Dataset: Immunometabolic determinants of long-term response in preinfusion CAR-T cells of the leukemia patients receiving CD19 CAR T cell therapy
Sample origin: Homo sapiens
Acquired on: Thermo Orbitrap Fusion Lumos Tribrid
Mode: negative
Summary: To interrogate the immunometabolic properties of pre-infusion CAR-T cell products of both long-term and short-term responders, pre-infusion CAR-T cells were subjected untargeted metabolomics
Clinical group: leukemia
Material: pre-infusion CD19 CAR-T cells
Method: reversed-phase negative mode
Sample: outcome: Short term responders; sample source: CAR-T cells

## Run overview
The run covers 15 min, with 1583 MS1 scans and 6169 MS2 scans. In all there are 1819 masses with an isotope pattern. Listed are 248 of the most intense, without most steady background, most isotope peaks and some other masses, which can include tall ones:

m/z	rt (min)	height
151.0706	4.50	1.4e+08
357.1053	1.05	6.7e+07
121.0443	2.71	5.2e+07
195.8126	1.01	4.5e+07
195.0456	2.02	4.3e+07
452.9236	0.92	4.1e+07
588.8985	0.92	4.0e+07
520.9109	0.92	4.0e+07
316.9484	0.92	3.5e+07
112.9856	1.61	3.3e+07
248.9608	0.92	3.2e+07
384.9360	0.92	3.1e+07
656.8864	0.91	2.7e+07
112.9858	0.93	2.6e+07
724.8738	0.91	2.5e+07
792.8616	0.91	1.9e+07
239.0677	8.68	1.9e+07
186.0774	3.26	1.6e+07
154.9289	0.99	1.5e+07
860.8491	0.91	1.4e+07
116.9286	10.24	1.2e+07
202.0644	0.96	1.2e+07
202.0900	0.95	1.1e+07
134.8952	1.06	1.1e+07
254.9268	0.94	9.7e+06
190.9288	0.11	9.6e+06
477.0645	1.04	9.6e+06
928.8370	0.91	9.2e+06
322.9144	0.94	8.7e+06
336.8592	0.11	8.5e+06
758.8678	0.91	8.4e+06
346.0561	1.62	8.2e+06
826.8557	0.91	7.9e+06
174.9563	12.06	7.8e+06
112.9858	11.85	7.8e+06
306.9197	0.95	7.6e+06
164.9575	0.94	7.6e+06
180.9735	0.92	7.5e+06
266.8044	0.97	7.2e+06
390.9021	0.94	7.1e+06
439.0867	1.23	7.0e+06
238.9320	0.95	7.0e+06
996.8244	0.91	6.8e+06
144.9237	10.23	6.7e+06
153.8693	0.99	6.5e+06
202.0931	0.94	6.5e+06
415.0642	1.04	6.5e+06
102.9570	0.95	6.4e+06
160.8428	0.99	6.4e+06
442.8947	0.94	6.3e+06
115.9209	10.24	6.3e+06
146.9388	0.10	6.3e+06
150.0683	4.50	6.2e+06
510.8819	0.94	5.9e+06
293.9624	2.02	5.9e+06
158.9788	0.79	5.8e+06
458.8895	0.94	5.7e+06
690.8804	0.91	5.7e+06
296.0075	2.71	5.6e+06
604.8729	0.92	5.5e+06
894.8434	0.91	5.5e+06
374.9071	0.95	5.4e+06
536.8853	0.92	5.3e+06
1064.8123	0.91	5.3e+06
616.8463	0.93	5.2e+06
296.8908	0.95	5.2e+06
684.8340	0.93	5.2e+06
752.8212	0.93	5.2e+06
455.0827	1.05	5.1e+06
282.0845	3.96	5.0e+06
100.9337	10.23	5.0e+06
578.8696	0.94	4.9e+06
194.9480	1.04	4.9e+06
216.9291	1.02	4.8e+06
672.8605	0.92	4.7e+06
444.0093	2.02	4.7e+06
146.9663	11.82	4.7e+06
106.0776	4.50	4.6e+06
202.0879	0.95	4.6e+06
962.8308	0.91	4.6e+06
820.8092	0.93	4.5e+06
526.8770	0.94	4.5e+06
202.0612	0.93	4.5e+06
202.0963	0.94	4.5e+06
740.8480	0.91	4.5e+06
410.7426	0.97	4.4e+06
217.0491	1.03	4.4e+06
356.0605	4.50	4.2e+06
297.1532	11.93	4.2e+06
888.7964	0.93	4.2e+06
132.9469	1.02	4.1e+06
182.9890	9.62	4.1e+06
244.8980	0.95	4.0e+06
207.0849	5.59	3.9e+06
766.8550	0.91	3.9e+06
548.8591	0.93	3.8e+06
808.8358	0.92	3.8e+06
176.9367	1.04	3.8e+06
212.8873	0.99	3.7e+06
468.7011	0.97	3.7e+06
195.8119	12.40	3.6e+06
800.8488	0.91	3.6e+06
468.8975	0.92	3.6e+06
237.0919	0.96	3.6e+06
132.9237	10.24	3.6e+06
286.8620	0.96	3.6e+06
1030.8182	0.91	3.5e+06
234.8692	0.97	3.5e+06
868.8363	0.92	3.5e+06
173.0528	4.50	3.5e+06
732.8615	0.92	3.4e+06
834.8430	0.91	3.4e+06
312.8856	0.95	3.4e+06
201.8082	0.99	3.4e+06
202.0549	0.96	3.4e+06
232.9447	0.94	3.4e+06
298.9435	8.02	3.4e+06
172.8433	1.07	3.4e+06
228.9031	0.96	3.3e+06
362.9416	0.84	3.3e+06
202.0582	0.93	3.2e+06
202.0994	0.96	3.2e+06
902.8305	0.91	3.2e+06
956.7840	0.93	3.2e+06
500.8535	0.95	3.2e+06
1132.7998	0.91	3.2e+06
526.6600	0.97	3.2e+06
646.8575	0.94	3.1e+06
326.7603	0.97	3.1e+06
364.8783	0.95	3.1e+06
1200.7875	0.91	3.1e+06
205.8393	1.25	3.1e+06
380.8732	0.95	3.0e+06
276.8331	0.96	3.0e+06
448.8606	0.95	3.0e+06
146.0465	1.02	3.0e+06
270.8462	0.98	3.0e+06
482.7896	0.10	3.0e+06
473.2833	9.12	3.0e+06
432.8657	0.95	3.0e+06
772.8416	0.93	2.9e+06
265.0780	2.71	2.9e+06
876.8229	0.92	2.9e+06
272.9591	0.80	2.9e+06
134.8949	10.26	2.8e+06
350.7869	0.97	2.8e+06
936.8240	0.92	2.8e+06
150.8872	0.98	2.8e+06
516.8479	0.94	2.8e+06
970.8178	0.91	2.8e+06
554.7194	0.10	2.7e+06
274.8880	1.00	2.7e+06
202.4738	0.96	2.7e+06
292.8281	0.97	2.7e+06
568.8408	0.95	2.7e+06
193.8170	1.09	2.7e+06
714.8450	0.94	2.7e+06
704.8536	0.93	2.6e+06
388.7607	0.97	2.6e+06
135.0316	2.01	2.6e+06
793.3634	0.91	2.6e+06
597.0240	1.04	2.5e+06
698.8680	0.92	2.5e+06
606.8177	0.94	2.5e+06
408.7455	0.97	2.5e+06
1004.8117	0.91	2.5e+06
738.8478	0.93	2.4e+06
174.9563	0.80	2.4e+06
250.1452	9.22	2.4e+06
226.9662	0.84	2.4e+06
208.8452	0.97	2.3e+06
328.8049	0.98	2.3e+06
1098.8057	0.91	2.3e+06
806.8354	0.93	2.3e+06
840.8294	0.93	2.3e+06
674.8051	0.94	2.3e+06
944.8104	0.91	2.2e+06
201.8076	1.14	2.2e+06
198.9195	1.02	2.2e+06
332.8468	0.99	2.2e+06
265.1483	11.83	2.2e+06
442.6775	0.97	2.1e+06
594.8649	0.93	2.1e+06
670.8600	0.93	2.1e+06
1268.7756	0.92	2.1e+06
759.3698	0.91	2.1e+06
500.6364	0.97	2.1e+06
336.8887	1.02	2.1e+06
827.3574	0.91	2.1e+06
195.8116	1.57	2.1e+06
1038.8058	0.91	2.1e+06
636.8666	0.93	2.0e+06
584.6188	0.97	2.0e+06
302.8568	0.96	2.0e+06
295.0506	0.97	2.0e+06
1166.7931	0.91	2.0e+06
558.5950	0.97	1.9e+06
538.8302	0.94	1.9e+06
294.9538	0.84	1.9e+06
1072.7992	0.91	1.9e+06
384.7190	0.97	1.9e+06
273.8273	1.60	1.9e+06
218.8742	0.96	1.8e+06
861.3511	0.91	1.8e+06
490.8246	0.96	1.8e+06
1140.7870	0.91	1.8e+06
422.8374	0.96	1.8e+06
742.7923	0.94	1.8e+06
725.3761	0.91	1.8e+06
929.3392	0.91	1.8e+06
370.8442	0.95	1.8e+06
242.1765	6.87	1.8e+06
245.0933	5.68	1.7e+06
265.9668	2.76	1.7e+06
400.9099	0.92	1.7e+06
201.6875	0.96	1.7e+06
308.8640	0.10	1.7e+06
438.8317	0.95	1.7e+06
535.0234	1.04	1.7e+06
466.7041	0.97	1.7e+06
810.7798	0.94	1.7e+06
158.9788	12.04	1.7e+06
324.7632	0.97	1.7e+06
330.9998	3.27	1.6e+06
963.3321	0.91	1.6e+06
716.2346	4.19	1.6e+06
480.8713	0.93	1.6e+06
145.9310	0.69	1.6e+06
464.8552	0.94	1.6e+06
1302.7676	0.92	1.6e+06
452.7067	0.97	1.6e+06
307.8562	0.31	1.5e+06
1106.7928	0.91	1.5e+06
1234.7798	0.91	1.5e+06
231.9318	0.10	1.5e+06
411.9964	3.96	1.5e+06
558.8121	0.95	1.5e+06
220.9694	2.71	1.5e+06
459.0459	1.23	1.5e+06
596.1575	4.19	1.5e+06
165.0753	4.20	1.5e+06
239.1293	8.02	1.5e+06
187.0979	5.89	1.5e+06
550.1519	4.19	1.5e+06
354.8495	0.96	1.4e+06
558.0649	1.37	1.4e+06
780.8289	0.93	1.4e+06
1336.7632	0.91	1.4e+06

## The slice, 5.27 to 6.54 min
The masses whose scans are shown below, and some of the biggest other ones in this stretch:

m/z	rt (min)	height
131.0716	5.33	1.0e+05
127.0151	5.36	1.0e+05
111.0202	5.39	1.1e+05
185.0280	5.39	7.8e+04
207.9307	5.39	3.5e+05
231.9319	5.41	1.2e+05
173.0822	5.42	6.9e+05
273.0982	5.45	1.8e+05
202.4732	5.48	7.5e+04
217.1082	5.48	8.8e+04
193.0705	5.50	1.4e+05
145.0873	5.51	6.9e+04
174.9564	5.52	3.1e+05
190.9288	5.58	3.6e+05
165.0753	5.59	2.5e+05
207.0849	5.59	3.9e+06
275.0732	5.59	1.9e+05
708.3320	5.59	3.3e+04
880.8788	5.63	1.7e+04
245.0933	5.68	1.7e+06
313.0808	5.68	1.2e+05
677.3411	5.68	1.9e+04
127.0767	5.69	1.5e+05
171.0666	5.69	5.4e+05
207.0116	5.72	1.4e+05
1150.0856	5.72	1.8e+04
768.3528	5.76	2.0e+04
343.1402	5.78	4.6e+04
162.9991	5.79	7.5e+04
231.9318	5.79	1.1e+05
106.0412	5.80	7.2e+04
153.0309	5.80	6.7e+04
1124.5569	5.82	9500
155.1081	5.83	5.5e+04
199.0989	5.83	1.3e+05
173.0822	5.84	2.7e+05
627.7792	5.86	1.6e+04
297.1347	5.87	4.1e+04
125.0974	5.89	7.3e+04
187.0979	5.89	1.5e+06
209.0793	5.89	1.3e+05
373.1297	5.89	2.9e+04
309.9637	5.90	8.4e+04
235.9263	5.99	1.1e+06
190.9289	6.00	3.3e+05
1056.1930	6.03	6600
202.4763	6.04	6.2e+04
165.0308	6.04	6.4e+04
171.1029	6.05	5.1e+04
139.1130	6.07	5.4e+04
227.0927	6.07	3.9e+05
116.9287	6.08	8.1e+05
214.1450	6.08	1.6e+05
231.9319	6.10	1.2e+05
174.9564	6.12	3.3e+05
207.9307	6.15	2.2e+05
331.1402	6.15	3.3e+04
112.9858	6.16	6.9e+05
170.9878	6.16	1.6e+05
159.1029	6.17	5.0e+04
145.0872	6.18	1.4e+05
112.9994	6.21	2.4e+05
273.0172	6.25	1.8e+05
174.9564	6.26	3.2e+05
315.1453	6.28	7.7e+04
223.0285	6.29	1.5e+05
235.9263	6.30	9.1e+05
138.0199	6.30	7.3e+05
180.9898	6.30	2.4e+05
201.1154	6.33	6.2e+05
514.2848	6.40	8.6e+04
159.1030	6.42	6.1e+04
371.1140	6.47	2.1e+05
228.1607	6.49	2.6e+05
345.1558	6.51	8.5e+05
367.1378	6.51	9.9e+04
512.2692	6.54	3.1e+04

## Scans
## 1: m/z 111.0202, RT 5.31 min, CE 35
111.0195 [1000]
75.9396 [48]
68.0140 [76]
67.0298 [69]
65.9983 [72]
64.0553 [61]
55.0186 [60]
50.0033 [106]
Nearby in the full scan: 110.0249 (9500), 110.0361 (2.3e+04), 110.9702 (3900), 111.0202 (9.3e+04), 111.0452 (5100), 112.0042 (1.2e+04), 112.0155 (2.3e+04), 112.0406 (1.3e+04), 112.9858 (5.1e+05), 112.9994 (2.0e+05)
Likely formula C4H4N2O2 ([M-H]-, ion C4H3N2O2-).
Peaks: 111.0195: precursor; 68.0140: C3H2NO- (HNCO lost); 67.0298: C3H3N2- (CO2 lost); 65.9983: C3NO- (CH3NO lost); 55.0186: C3H3O- (CN2O lost); 50.0033: C3N- (CH3NO2 lost)

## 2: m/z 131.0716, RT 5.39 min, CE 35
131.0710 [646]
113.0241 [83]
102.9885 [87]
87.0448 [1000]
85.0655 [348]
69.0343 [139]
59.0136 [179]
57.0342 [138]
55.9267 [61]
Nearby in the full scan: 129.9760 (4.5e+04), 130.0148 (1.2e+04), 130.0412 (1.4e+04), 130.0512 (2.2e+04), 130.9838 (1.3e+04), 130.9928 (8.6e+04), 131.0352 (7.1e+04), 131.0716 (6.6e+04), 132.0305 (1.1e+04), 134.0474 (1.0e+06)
Ion formula C6H11O3-; adduct and structure open.
Peaks: 131.0710: precursor; 87.0448: C4H7O2- (C2H4O lost); 85.0655: C5H9O- (CH2O2 lost); 69.0343: C4H5O- (C2H6O2 lost); 59.0136: C2H3O2- (C4H8O lost); 57.0342: C3H5O- (C3H6O2 lost)

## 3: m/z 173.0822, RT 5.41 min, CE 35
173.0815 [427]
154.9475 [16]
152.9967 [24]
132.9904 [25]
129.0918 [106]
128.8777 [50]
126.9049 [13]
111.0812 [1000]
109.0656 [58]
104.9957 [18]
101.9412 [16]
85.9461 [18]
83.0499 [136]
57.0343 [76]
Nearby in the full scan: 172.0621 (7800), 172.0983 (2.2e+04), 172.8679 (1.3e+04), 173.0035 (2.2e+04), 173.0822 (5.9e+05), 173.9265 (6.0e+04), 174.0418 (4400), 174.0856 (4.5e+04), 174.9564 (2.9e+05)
Putatively Suberic acid (C8H14O4, [M-H]-): O=C(O)CCCCCCC(=O)O.
Peaks: 173.0815: precursor; 129.0918: C7H13O2- (CO2 lost); 111.0812: C7H11O- (CH2O3 lost); 109.0656: C7H9O- (CH2O2 + H2O lost); 83.0499: C5H7O- (C3H6O3 lost); 57.0343: C3H5O-

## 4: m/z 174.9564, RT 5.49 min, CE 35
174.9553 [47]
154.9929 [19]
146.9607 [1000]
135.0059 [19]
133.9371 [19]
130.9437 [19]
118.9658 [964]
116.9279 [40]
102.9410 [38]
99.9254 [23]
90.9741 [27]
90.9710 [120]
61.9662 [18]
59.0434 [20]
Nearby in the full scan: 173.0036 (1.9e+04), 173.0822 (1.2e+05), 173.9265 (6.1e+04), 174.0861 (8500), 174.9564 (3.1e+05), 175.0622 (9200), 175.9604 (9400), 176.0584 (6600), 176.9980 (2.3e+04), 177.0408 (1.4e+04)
Reads as calcium adduct ion (CaC3H3O6-).

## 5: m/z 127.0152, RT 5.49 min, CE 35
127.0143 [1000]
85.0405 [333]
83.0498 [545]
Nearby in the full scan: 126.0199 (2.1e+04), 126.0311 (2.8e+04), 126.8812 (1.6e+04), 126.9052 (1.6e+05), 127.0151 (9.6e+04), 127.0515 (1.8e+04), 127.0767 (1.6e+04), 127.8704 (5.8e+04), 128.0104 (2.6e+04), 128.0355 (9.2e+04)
Best ion formula, uncertain: C4H3N2O3-. The spectrum may be mixed.

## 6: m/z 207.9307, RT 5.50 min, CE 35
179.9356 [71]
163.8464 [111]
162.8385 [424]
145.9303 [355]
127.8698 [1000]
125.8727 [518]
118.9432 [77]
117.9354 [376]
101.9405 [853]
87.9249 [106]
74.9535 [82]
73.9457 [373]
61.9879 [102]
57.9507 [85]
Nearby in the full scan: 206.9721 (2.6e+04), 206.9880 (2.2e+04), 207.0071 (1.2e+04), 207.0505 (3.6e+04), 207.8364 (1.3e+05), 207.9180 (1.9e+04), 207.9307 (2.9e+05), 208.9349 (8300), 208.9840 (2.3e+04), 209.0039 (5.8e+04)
Likely inorganic or metal-containing ion.

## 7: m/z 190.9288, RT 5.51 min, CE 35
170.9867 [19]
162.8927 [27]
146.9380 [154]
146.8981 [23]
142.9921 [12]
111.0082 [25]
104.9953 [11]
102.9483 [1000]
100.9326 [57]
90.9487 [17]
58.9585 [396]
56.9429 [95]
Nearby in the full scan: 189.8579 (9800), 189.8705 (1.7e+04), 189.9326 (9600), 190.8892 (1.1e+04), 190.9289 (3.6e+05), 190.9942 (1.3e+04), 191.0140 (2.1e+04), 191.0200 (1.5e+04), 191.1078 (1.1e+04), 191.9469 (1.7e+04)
Likely inorganic or metal-containing ion.

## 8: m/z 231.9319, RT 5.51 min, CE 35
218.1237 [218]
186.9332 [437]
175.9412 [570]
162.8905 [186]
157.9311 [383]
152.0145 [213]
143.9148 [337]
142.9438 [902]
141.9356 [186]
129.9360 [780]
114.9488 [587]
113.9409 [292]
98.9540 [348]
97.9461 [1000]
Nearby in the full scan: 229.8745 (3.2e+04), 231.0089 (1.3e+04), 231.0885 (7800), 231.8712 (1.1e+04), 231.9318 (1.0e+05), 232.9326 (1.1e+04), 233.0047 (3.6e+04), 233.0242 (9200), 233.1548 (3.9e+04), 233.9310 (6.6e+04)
Likely inorganic or metal-containing ion.

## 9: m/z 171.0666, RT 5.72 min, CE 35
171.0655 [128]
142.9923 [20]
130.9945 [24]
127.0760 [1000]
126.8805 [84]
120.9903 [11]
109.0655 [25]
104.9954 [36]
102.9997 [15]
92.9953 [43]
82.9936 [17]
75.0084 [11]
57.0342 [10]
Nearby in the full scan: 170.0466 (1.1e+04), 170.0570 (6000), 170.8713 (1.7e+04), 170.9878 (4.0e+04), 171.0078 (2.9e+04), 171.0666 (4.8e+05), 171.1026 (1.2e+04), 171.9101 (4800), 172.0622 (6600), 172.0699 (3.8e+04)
Likely formula C8H12O4 ([M-H]-, ion C8H11O4-).
Ranked candidates for C8H12O4 [M-H]-: 1,4-Cyclohexanedicarboxylic acid, O=C(O)C1CCC(C(=O)O)CC1 0.31; 1,3-Cyclohexanedicarboxylic acid, O=C(O)C1CCCC(C(=O)O)C1 0.06; cyclohexane-1,1-dicarboxylic acid, O=C(O)C1(C(=O)O)CCCCC1 0.05; 1,2-Cyclohexanedicarboxylic acid, O=C(O)C1CCCCC1C(=O)O 0.04; none of these 0.54
Peaks: 171.0655: precursor; 127.0760: C7H11O2- (CO2 lost)

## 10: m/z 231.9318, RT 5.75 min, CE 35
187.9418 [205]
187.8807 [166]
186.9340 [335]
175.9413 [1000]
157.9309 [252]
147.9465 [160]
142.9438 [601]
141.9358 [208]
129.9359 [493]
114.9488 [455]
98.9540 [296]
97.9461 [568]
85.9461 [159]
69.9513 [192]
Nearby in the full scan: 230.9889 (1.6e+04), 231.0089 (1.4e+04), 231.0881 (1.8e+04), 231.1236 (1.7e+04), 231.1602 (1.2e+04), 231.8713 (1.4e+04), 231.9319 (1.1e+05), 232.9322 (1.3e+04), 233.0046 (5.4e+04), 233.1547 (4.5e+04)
Likely inorganic or metal-containing ion.

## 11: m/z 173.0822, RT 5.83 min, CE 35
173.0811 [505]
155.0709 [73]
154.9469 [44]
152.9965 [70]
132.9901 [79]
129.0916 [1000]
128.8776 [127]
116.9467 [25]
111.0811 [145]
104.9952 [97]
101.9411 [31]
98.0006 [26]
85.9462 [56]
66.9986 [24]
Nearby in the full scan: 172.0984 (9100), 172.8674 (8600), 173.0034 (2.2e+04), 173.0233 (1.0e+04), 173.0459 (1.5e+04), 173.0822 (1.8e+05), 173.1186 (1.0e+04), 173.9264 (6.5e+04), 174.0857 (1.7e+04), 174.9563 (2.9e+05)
Ion formula C8H13O4-; adduct and structure open.
Peaks: 173.0811: precursor; 155.0709: C8H11O3- (H2O lost); 129.0916: C7H13O2- (CO2 lost); 111.0811: C7H11O- (CH2O3 lost)

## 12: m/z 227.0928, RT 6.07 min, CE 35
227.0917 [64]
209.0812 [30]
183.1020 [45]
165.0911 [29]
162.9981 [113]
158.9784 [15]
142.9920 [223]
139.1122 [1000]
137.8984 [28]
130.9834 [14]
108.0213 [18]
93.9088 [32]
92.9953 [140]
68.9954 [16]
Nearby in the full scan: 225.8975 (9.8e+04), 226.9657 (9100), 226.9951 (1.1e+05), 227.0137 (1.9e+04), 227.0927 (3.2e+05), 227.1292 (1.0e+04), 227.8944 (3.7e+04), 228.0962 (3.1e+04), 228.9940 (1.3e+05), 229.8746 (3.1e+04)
Likely formula C11H16O5 ([M-H]-, ion C11H15O5-).
Ranked candidates for C11H16O5 [M-H]-: CC1=CC(=O)OC1(O)CCC(C)CC(=O)O 0.07; none of these 0.93
Peaks: 227.0917: precursor; 183.1020: C10H15O3- (CO2 lost); 139.1122: C9H15O- (C2O4 lost)

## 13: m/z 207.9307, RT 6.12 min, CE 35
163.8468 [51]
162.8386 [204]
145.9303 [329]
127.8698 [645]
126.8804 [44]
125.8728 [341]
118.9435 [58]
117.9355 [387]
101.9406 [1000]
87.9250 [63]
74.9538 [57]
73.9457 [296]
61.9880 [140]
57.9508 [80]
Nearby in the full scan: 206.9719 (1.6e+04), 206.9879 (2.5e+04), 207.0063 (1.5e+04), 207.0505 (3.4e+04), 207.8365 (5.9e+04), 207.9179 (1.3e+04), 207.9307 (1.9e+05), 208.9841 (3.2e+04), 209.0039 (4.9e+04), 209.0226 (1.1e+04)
Likely inorganic or metal-containing ion.

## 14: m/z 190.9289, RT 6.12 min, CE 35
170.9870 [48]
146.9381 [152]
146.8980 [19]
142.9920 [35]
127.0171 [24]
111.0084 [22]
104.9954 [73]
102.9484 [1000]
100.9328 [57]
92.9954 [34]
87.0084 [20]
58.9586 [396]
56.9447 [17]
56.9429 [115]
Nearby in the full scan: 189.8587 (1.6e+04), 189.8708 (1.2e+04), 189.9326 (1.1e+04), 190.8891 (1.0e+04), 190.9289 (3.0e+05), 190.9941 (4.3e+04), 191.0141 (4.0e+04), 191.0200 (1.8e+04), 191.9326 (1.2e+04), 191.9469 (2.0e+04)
Likely inorganic or metal-containing ion.

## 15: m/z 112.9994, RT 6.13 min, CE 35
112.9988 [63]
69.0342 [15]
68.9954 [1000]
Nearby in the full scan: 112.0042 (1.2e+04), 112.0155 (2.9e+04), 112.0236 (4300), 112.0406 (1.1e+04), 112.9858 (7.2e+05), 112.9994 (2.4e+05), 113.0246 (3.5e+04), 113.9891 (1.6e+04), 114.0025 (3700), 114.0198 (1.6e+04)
Ion formula C3HN2O3-; adduct and structure open. Some main peaks are unassigned, so the spectrum may be mixed. The spectrum may be mixed.

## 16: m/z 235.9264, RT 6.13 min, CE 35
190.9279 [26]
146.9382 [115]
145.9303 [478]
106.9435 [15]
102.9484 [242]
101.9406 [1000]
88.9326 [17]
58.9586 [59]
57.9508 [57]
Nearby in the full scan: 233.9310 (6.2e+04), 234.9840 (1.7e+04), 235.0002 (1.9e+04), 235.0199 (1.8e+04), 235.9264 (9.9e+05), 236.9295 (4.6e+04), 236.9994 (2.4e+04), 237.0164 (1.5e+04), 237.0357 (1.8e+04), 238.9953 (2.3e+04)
Likely inorganic or metal-containing ion.

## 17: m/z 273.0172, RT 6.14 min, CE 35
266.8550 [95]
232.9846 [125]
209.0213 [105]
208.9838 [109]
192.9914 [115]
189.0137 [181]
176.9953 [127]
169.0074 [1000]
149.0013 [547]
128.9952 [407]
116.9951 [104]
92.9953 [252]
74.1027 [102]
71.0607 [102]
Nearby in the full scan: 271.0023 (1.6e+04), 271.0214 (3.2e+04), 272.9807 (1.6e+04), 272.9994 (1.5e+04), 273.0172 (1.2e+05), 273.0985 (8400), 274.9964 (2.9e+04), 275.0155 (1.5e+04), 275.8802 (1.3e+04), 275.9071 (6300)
Unassigned.

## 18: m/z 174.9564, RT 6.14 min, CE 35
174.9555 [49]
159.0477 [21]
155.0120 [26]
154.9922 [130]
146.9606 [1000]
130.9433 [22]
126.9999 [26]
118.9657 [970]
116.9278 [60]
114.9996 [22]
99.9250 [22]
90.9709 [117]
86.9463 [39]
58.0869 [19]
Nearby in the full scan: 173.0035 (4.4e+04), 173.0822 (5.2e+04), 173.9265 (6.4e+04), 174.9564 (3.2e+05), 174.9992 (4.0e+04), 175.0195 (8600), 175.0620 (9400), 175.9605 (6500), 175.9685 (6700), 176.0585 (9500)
Reads as calcium adduct ion (CaC3H3O6-).

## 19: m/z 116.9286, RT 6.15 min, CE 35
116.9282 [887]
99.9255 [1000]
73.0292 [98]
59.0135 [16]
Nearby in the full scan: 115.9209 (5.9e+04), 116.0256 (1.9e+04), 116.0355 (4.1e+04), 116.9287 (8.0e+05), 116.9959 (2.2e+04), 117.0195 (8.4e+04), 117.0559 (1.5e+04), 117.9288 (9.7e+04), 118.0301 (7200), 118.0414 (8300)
Likely inorganic or metal-containing ion. This scan alone may not settle the call.

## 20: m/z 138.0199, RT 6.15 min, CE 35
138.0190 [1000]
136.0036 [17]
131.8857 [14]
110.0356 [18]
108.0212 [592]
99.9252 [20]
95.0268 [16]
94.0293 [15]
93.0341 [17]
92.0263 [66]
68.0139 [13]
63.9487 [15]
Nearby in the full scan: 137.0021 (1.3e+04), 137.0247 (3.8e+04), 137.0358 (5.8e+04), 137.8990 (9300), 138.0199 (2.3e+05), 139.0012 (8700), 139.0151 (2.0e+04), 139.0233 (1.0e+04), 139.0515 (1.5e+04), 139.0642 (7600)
Tentatively 4-Nitrophenol, O=[N+]([O-])c1ccc(O)cc1 (C6H5NO3, [M-H]-).

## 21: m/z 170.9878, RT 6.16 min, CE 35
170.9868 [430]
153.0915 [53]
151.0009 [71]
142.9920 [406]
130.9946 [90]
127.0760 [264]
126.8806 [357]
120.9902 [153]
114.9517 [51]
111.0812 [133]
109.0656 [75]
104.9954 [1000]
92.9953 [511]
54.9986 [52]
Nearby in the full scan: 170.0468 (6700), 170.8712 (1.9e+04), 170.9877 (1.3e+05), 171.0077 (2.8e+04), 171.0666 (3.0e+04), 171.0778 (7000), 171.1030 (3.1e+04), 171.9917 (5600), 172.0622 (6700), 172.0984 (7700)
Best ion formula, uncertain: C5F5O-.
Ranked candidates for C5HF5O [M-H]-: 3,4,4,5,5-pentafluorocyclopent-2-en-1-one, O=C1C=C(F)C(F)(F)C1(F)F 0.07; 2,3,4,5,6-pentafluoro-2H-pyran, FC1=C(F)C(F)=C(F)C(F)O1 0.04; O=C1C(F)=CC(F)(F)C1(F)F (in silico) 0.04; none of these 0.85
Peaks: 170.9868: precursor; 142.9920: C4F5- (CO lost); 120.9902: C4F3O- (CF2 lost); 104.9954: C4F3- (CF2O lost); 92.9953: C3F3- (C2F2O lost); 54.9986: C3F-

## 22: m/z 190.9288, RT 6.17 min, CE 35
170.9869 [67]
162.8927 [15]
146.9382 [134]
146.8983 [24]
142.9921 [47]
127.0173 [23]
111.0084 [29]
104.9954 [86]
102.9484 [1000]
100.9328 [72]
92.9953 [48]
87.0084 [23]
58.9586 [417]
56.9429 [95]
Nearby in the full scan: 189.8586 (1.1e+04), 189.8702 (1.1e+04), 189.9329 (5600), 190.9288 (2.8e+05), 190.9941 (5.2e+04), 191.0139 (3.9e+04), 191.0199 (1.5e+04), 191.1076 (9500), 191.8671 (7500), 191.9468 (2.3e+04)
Likely inorganic or metal-containing ion.

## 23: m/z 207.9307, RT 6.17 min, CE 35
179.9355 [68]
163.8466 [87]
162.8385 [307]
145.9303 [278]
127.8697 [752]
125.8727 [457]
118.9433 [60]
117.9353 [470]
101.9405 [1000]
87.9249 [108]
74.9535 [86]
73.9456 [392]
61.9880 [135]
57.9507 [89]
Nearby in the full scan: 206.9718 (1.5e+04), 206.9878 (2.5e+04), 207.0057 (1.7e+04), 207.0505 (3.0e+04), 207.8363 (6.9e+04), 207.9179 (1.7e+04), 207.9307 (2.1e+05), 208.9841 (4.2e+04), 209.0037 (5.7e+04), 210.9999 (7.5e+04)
Likely inorganic or metal-containing ion.

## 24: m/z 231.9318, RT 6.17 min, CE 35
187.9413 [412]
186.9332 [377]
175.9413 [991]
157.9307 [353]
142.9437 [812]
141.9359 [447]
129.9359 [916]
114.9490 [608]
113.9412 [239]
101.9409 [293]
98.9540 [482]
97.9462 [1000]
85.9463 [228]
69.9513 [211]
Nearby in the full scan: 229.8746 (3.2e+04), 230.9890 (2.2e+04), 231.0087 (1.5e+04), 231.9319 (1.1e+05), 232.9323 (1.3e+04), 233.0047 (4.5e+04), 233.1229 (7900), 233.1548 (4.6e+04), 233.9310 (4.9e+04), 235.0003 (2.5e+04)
Likely inorganic or metal-containing ion.

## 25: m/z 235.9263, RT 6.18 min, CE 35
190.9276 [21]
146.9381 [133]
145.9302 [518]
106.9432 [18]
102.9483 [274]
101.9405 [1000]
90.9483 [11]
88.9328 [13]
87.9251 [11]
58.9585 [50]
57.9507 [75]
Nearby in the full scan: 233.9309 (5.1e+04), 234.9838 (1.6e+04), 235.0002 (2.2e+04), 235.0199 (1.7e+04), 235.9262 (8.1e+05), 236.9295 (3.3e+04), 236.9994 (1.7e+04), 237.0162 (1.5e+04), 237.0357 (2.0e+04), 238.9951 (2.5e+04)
Likely inorganic or metal-containing ion.

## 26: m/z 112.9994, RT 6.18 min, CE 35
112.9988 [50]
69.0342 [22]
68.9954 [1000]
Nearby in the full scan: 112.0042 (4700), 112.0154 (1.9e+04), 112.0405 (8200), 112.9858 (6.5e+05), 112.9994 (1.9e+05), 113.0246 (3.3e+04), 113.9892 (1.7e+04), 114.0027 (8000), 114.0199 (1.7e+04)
Ion formula C3HN2O3-; adduct and structure open. Some main peaks are unassigned, so the spectrum may be mixed. The spectrum may be mixed.

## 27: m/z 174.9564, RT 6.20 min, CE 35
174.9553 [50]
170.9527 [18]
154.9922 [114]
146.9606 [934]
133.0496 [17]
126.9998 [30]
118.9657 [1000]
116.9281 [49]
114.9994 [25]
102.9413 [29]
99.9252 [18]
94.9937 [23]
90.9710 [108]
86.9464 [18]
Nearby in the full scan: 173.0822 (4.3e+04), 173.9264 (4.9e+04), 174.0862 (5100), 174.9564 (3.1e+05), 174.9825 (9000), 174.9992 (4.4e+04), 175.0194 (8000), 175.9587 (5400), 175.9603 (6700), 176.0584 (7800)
Reads as calcium adduct ion (CaC3H3O6-).

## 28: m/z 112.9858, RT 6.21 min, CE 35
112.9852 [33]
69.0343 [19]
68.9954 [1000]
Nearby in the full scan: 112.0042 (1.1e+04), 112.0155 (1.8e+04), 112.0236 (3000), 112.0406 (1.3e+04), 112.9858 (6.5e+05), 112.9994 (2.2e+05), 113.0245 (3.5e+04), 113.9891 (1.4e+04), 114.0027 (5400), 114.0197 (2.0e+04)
[M-H]- of C2HF3O2, probably Trifluoroacetic acid, O=C(O)C(F)(F)F. Likely class: Carboxylic acids and derivatives. This scan alone may not settle the call.
Ranked candidates for C2HF3O2 [M-H]-: Trifluoroacetic acid, O=C(O)C(F)(F)F 0.77; none of these 0.23
Peaks: 112.9852: precursor; 68.9954: CF3- (CO2 lost)

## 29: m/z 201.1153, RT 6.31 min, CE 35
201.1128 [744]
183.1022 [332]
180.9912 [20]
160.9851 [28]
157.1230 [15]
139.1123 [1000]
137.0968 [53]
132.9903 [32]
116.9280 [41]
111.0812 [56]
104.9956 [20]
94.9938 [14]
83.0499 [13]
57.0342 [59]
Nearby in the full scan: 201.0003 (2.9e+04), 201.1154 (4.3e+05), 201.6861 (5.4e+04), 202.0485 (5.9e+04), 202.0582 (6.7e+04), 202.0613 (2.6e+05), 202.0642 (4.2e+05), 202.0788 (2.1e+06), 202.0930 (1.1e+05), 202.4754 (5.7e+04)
Likely formula C10H18O4 ([M-H]-, ion C10H17O4-).
Ranked candidates for C10H18O4 [M-H]-: Sebacic acid, O=C(O)CCCCCCCCC(=O)O 0.16; none of these 0.84
Peaks: 201.1128: precursor; 183.1022: C10H15O3- (H2O lost); 139.1123: C9H15O- (CH2O3 lost); 137.0968: C9H13O- (CH2O2 + H2O lost); 111.0812: C7H11O- (C3H6O3 lost); 57.0342: C3H5O-

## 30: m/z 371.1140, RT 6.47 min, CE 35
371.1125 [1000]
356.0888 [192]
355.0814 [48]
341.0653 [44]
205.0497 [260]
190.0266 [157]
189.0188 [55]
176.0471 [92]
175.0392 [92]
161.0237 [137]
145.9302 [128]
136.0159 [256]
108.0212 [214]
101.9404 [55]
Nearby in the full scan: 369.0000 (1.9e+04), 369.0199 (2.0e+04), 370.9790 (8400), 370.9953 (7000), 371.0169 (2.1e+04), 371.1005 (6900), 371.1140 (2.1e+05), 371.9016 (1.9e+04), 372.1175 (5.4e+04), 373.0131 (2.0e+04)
Likely formula C20H20O7 ([M-H]-, ion C20H19O7-).
Peaks: 371.1125: precursor; 356.0888: C19H16O7-•; 355.0814: C19H15O7- (CH4 lost); 341.0653: C18H13O7- (C2H6 lost); 205.0497: C11H9O4-; 190.0266: C10H6O4-•; 176.0471: C10H8O3-•; 175.0392: C10H7O3-; 161.0237: C9H5O3-; 136.0159: C7H4O3-•; 108.0212: C6H4O2-•

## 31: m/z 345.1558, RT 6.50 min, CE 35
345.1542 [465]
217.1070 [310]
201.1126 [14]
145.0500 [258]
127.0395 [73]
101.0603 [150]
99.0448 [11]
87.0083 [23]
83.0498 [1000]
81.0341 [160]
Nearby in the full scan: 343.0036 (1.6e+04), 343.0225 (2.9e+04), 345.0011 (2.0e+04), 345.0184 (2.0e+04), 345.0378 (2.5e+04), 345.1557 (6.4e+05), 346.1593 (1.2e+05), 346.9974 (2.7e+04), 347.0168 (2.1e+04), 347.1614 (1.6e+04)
Likely formula C16H26O8 ([M-H]-, ion C16H25O8-).
Ranked candidates for C16H26O8 [M-H]-: 6-[4-(5-carboxypentanoyloxy)butoxy]-6-oxohexanoic acid, O=C(O)CCCCC(=O)OCCCCOC(=O)CCCCC(=O)O 0.27; 6-[3-(5-carboxypentanoyloxy)butoxy]-6-oxohexanoic acid, CC(CCOC(=O)CCCCC(=O)O)OC(=O)CCCCC(=O)O 0.20; CC(COC(=O)CCCCC(=O)O)COC(=O)CCCCC(=O)O 0.04; 6-[2-(5-carboxypentanoyloxy)butoxy]-6-oxohexanoic acid, CCC(COC(=O)CCCCC(=O)O)OC(=O)CCCCC(=O)O 0.03; none of these 0.46
Peaks: 345.1542: precursor; 217.1070: C10H17O5-; 145.0500: C6H9O4-; 127.0395: C6H7O3-; 101.0603: C5H9O2-; 83.0498: C5H7O-; 81.0341: C5H5O-

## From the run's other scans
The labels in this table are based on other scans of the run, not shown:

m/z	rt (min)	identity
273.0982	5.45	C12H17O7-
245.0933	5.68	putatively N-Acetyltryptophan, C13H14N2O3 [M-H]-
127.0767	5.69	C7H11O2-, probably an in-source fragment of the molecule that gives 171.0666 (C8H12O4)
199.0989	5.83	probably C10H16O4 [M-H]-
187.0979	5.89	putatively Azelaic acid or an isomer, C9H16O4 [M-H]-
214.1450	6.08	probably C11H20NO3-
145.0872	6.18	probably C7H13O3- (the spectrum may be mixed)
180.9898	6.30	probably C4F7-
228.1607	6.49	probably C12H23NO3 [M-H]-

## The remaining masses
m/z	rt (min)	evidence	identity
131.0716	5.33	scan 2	C6H11O3-
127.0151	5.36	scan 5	tentatively C4H3N2O3- (the spectrum may be mixed)
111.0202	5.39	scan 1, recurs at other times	probably C4H4N2O2 [M-H]- (perhaps background, or a peak's tail)
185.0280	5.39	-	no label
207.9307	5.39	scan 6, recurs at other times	probably an inorganic or metal-containing ion (perhaps background, or a peak's tail)
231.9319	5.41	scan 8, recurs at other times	probably an inorganic or metal-containing ion (perhaps background, or a peak's tail)
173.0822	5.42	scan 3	putatively Suberic acid, C8H14O4 [M-H]-
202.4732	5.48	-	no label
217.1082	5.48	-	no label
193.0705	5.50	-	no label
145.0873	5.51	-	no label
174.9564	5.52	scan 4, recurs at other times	probably a calcium adduct ion (perhaps background, or a peak's tail)
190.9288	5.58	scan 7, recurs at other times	probably an inorganic or metal-containing ion (perhaps background, or a peak's tail)
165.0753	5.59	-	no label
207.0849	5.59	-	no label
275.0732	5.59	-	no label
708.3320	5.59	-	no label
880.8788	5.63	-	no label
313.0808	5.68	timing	probably [M-H+HCOONa]- of the molecule that gives 245.0933 (putatively N-Acetyltryptophan)
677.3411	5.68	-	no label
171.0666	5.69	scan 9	probably C8H12O4 [M-H]-
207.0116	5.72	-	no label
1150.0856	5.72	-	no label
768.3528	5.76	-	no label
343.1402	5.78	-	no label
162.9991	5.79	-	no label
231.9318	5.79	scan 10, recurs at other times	probably an inorganic or metal-containing ion (perhaps background, or a peak's tail)
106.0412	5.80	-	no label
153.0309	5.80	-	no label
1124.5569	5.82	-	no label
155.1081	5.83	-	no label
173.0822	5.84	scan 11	C8H13O4-
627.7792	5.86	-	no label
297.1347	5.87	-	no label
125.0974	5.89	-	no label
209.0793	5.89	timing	probably [M+Na-2H]- of the molecule that gives 187.0979 (putatively Azelaic acid or an isomer)
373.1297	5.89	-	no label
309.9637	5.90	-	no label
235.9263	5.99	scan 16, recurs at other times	probably an inorganic or metal-containing ion (perhaps background, or a peak's tail)
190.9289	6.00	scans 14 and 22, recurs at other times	probably an inorganic or metal-containing ion (perhaps background, or a peak's tail)
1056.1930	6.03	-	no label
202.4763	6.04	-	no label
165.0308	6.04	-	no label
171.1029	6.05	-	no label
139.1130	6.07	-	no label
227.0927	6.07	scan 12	probably C11H16O5 [M-H]-
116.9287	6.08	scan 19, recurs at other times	probably an inorganic or metal-containing ion (perhaps background, or a peak's tail)
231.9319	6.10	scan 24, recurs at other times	probably an inorganic or metal-containing ion (perhaps background, or a peak's tail)
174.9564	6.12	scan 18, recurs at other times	probably a calcium adduct ion (perhaps background, or a peak's tail)
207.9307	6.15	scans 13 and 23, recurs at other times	probably an inorganic or metal-containing ion (perhaps background, or a peak's tail)
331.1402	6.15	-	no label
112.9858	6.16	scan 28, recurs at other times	likely Trifluoroacetic acid, C2HF3O2 [M-H]-, usually a lab contaminant (perhaps background, or a peak's tail)
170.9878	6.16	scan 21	tentatively C5F5O-
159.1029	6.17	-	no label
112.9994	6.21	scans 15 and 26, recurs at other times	probably C3HN2O3- (the spectrum may be mixed) (perhaps background, or a peak's tail)
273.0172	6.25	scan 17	no label
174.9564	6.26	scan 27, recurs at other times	probably a calcium adduct ion (perhaps background, or a peak's tail)
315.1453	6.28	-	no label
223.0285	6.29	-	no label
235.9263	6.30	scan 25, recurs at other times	probably an inorganic or metal-containing ion (perhaps background, or a peak's tail)
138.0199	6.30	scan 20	tentatively 4-Nitrophenol, C6H5NO3 [M-H]-, usually a lab contaminant
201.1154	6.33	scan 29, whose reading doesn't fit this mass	no label
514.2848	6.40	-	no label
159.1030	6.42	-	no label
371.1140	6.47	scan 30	probably C20H20O7 [M-H]-
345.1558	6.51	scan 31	probably C16H26O8 [M-H]-
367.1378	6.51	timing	probably [M+Na-2H]- of the molecule that gives 345.1558 (C16H26O8)
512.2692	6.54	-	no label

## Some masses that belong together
- At 5.68 min, 2 masses probably come from one molecule, putatively N-Acetyltryptophan (C13H14N2O3): 245.0933 [M-H]- and 313.0808 [M-H+HCOONa]-.
- At 5.69 min, 2 masses probably come from one molecule, C8H12O4: 171.0666 [M-H]- and 127.0767 fragment.
- At 5.89 min, 2 masses probably come from one molecule, putatively Azelaic acid or an isomer (C9H16O4): 187.0979 [M-H]- and 209.0793 [M+Na-2H]-.
- At 6.51 min, 2 masses probably come from one molecule, C16H26O8: 345.1558 [M-H]- and 367.1378 [M+Na-2H]-.